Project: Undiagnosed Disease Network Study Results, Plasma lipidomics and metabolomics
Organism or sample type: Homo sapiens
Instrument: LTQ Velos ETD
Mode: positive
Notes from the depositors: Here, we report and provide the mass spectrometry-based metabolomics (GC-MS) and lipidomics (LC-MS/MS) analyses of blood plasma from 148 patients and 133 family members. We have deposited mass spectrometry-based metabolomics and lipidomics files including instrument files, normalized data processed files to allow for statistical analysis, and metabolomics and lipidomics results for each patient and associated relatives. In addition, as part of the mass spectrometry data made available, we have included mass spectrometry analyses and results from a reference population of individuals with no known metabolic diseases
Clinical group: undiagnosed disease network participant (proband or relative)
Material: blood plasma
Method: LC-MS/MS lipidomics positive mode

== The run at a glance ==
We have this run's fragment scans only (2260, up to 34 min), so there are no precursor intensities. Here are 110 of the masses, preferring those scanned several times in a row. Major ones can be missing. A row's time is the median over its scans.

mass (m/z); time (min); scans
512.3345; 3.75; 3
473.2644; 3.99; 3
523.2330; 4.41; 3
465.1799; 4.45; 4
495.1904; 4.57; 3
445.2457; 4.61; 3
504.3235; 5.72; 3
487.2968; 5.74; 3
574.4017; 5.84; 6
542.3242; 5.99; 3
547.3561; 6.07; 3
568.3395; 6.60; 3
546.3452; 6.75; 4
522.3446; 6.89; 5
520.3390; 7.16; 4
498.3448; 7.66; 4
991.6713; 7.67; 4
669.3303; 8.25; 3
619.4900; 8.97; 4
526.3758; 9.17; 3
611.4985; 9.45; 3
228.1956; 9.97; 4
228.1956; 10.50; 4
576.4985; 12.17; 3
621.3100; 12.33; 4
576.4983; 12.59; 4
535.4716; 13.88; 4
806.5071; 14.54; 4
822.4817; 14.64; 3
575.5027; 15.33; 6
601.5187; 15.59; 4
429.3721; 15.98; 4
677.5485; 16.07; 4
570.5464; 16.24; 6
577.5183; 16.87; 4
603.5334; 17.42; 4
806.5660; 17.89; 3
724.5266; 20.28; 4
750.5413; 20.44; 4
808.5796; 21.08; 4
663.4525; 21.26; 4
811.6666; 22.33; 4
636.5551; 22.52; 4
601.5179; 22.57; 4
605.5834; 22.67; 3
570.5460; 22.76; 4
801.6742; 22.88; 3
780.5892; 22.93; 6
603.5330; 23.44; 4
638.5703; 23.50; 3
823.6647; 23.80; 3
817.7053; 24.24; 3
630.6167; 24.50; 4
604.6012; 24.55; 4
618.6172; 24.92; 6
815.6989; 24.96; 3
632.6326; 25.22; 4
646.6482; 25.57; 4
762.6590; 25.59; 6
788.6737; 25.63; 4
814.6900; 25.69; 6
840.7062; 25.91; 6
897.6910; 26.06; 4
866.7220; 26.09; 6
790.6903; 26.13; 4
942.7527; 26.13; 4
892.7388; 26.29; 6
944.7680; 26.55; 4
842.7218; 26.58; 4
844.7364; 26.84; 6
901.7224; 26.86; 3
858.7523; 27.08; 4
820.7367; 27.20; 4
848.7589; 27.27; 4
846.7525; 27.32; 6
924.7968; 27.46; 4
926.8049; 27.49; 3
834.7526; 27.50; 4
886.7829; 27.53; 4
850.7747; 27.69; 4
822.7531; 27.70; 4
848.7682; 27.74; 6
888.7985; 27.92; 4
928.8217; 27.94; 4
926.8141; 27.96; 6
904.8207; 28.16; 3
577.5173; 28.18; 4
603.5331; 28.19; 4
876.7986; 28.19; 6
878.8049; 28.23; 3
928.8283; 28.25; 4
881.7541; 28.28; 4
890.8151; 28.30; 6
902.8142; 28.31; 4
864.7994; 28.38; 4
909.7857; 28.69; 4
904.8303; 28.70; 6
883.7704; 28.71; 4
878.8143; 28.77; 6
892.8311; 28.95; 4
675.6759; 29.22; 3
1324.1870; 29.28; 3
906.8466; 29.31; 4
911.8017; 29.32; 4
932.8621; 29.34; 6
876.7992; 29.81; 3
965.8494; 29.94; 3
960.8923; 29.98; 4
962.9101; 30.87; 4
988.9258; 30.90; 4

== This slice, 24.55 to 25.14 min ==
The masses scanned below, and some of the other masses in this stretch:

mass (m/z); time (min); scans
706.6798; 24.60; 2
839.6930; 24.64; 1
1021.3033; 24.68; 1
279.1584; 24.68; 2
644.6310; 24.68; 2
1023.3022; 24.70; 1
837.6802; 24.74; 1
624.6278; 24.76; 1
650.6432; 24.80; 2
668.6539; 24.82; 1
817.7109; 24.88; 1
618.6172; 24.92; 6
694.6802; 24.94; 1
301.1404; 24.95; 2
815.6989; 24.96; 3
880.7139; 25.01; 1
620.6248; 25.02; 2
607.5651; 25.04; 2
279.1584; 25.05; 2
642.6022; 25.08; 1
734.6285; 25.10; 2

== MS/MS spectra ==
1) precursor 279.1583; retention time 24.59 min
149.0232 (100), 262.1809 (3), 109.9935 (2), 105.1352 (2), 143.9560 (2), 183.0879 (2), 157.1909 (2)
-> C16H23O4+; most likely C16H22O4 as [M+H]+. No structure assigned. Estimated probability 0.70. Likely class: Benzene and substituted derivatives.
Ranked candidates for C16H22O4 [M+H]+: Diisobutyl phthalate, CC(C)COC(=O)c1ccccc1C(=O)OCC(C)C 29%; Dibutyl phthalate, CCCCOC(=O)c1ccccc1C(=O)OCCCC 7%; Octyl hydrogen phthalate, CCCCCCCCOC(=O)c1ccccc1C(=O)O 7%; 2-Methyl butyl propyl phthalate, CCCOC(=O)c1ccccc1C(=O)OCC(C)CC 3%; something else 54%
Fragment ions: 149.0232 C8H5O3+

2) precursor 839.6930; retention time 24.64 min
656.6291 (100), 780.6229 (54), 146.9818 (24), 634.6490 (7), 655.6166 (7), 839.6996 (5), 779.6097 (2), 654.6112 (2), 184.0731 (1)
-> Ion formula probably C47H97N2NaO6P+. This scan alone may not settle the call. Estimated probability 0.73.
Fragment ions: 146.9818 C2H5NaO4P+; 634.6490 C42H84NO2+; 656.6291 C42H83NNaO2+; 780.6229 C44H88NNaO6P+ (C3H9N lost); 839.6996 C47H97N2NaO6P+ (precursor)

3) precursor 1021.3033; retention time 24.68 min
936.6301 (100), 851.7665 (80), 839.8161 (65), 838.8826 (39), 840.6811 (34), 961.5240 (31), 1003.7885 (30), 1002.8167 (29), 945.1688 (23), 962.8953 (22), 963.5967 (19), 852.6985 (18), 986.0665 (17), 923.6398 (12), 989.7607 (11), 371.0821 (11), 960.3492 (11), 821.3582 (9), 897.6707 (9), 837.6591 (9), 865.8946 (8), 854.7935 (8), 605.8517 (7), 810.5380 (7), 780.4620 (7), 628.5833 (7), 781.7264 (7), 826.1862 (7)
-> Ion formula probably C47H54N2NaO22+. This ion alone may not settle the call. Some main peaks are unassigned, so the spectrum may be mixed.

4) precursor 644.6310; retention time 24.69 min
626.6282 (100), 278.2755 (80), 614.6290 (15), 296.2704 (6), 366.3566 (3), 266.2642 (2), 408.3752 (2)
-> Ion formula C43H82NO2+; adduct and structure open. This scan alone may not settle the call.

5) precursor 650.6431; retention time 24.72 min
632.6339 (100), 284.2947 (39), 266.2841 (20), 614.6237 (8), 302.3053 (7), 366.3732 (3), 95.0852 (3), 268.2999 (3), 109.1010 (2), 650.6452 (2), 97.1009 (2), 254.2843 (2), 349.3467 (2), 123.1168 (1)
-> A weak lead: Cer 42:1;O2, C42H83NO3, [M+H]+. Estimated probability 0.67.
Fragment ions: 266.2841 C18H36N+; 284.2947 C18H38NO+; 302.3053 C18H40NO2+; 614.6237 C42H80NO+ (2 H2O lost); 632.6339 C42H82NO2+ (H2O lost); 650.6452 C42H84NO3+ (precursor)

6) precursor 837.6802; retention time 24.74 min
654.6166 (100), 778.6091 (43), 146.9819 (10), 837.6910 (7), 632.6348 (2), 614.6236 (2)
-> Probably SM 42:1;O2, C47H95N2O6P, as [M+Na]+. Estimated probability 0.83.
Fragment ions: 146.9819 C2H5NaO4P+; 778.6091 C44H86NNaO6P+ (C3H9N lost); 837.6910 C47H95N2NaO6P+ (precursor)

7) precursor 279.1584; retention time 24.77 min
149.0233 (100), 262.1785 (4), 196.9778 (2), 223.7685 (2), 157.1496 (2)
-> C16H23O4+; most likely C16H22O4 as [M+H]+. No structure assigned. Estimated probability 0.77. Likely class: Benzene and substituted derivatives.
Ranked candidates for C16H22O4 [M+H]+: Dibutyl phthalate, CCCCOC(=O)c1ccccc1C(=O)OCCCC 27%; Diisobutyl phthalate, CC(C)COC(=O)c1ccccc1C(=O)OCC(C)C 9%; Octyl hydrogen phthalate, CCCCCCCCOC(=O)c1ccccc1C(=O)O 7%; something else 57%
Fragment ions: 149.0233 C8H5O3+

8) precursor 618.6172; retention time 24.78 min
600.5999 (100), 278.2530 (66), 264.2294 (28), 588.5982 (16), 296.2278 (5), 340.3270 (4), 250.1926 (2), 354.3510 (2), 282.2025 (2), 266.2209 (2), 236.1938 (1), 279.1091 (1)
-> Ion formula C41H80NO2+; adduct and structure open. This scan alone may not settle the call.

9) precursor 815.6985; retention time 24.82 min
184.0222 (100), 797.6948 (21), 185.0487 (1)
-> Ion formula C47H96N2O6P+; adduct and structure open. This scan alone may not settle the call.

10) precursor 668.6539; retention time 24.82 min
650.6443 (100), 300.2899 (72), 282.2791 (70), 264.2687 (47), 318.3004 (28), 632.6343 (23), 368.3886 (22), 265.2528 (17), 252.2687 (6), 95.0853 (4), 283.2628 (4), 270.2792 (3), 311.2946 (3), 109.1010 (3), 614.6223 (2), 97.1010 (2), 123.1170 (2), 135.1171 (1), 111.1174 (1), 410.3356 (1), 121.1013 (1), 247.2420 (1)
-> Probably Cer 42:0;O3, C42H85NO4, as [M+H]+. Estimated probability 0.74.
Fragment ions: 252.2687 C17H34N+; 264.2687 C18H34N+; 265.2528 C18H33O+; 282.2791 C18H36NO+; 300.2899 C18H38NO2+; 318.3004 C18H40NO3+; 368.3886 C24H50NO+; 632.6343 C42H82NO2+ (2 H2O lost); 650.6443 C42H84NO3+ (H2O lost)

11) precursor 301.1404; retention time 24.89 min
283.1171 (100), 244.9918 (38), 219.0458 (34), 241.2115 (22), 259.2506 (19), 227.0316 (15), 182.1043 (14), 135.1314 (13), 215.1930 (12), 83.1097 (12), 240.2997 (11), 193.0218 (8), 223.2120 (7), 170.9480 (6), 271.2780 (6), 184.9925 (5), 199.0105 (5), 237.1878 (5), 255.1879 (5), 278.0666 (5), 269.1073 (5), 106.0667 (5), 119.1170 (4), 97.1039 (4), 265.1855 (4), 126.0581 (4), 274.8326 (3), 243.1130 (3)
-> Ion formula probably C16H22NaO4+. This scan alone may not settle the call.

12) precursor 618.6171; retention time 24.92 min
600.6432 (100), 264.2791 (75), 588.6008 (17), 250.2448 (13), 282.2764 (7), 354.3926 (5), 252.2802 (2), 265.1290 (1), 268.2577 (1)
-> Ion formula probably C41H80NO2+. This scan alone may not settle the call. Some main peaks are unassigned, so the spectrum may be mixed.

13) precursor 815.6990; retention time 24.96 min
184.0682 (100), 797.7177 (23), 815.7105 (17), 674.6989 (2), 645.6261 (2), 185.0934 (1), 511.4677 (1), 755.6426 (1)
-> Ion formula C47H96N2O6P+; adduct and structure open.

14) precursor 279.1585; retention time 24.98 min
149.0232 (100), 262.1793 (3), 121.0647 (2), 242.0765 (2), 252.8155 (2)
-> C16H23O4+; most likely C16H22O4 as [M+H]+. No structure assigned. Estimated probability 0.77. Likely class: Benzene and substituted derivatives.
Ranked candidates for C16H22O4 [M+H]+: Dibutyl phthalate, CCCCOC(=O)c1ccccc1C(=O)OCCCC 27%; Diisobutyl phthalate, CC(C)COC(=O)c1ccccc1C(=O)OCC(C)C 5%; Octyl hydrogen phthalate, CCCCCCCCOC(=O)c1ccccc1C(=O)O 5%; something else 63%
Fragment ions: 149.0232 C8H5O3+

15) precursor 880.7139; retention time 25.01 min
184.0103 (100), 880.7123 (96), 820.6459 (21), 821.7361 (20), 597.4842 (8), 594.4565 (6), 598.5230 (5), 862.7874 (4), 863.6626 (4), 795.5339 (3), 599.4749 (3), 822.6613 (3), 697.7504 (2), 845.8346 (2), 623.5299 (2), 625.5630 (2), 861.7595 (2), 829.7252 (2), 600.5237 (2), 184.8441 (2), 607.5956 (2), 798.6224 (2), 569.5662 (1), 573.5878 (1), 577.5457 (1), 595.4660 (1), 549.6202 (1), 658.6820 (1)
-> Ion formula probably C52H99NO7P+. This scan alone may not settle the call.

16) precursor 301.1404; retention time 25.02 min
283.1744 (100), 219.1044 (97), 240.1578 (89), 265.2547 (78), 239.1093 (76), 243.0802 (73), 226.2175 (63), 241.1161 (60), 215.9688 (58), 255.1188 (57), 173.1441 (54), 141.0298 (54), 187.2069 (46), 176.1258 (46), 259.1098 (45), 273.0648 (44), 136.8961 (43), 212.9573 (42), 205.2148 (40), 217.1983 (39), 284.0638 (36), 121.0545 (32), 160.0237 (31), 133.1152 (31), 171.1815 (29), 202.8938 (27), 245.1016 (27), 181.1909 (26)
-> Ion formula probably C16H22NaO4+. This scan alone may not settle the call. Some main peaks are unassigned, so the spectrum may be mixed.

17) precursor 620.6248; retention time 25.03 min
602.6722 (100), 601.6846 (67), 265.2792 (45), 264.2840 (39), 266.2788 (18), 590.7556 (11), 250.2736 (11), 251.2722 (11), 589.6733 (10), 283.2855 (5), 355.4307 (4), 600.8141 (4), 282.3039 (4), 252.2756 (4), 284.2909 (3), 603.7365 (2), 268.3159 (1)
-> Ion formula probably C41H80NO2+. The selected precursor is its M+2 isotope peak.

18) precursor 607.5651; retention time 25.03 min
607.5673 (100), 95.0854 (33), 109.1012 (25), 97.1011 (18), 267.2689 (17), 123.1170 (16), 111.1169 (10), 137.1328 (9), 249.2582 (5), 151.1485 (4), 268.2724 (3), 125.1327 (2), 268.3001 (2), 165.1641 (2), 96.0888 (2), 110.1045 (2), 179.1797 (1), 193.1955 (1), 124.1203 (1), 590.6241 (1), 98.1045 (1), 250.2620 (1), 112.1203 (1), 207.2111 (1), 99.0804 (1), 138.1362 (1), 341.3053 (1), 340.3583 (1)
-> Ion formula C39H75O4+; adduct and structure open. Estimated probability 1.00. Likely class: Glycerolipids.
Fragment ions: 95.0854 C7H11+; 97.1011 C7H13+; 109.1012 C8H13+; 111.1169 C8H15+; 123.1170 C9H15+; 125.1327 C9H17+; 137.1328 C10H17+; 151.1485 C11H19+; 165.1641 C12H21+; 179.1797 C13H23+; 193.1955 C14H25+; 249.2582 C18H33+; 267.2689 C18H35O+; 607.5673 C39H75O4+ (precursor)

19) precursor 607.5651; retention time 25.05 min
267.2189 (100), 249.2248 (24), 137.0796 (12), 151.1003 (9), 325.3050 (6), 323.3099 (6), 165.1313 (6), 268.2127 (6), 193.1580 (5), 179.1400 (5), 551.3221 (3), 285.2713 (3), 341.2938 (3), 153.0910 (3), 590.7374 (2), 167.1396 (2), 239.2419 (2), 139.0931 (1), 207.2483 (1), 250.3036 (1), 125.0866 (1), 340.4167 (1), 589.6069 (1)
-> Ion formula probably C39H75O4+. This scan alone may not settle the call.

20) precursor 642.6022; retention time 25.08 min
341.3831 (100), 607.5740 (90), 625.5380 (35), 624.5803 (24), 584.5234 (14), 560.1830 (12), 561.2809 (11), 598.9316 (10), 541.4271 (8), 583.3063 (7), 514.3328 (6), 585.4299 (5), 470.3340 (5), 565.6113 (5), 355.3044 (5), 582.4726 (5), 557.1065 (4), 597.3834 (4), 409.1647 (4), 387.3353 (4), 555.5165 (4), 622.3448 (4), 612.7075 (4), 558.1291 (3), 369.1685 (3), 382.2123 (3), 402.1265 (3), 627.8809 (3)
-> Ion formula probably C39H80NO5+.

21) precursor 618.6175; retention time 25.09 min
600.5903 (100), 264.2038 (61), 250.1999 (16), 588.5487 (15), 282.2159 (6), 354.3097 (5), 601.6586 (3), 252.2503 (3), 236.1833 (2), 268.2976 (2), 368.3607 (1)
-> Ion formula C41H80NO2+; adduct and structure open. This scan alone may not settle the call. Some main peaks are unassigned, so the spectrum may be mixed.

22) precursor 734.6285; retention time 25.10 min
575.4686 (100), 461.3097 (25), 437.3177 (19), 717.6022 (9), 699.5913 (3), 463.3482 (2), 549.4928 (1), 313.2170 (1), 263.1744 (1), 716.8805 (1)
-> Ion formula probably C45H84NO6+. Estimated probability 0.66.
Fragment ions: 575.4686 C36H63O5+; 717.6022 C45H81O6+ (NH3 lost)

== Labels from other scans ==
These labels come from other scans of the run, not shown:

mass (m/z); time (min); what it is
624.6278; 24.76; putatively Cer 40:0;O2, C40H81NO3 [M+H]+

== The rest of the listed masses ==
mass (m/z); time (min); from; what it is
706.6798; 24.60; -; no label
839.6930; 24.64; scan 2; tentatively C47H97N2NaO6P+
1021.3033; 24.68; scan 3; tentatively C47H54N2NaO22+ (the spectrum may be mixed)
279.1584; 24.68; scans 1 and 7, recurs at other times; probably C16H22O4 [M+H]+ (perhaps background, or a peak's tail)
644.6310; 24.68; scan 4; probably C43H82NO2+
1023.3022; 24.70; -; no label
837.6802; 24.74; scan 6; likely SM 42:1;O2, C47H95N2O6P [M+Na]+
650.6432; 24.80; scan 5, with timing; tentatively Cer 42:1;O2, C42H83NO3 [M+H]+, though it may just be [M+H-H2O]+ of the molecule that gives 668.6539 (likely Cer 42:0;O3)
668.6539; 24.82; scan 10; likely Cer 42:0;O3, C42H85NO4 [M+H]+
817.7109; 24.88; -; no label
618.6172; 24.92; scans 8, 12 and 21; probably C41H80NO2+
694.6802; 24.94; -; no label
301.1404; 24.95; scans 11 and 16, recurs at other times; tentatively C16H22NaO4+ (perhaps background, or a peak's tail)
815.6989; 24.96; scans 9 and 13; probably C47H96N2O6P+
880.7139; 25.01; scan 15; tentatively C52H99NO7P+
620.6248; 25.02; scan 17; perhaps an isotope peak of C41H80NO2+
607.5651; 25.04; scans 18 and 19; C39H75O4+
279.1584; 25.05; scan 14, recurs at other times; probably C16H22O4 [M+H]+ (perhaps background, or a peak's tail)
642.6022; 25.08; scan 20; tentatively C39H80NO5+
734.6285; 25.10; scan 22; tentatively C45H84NO6+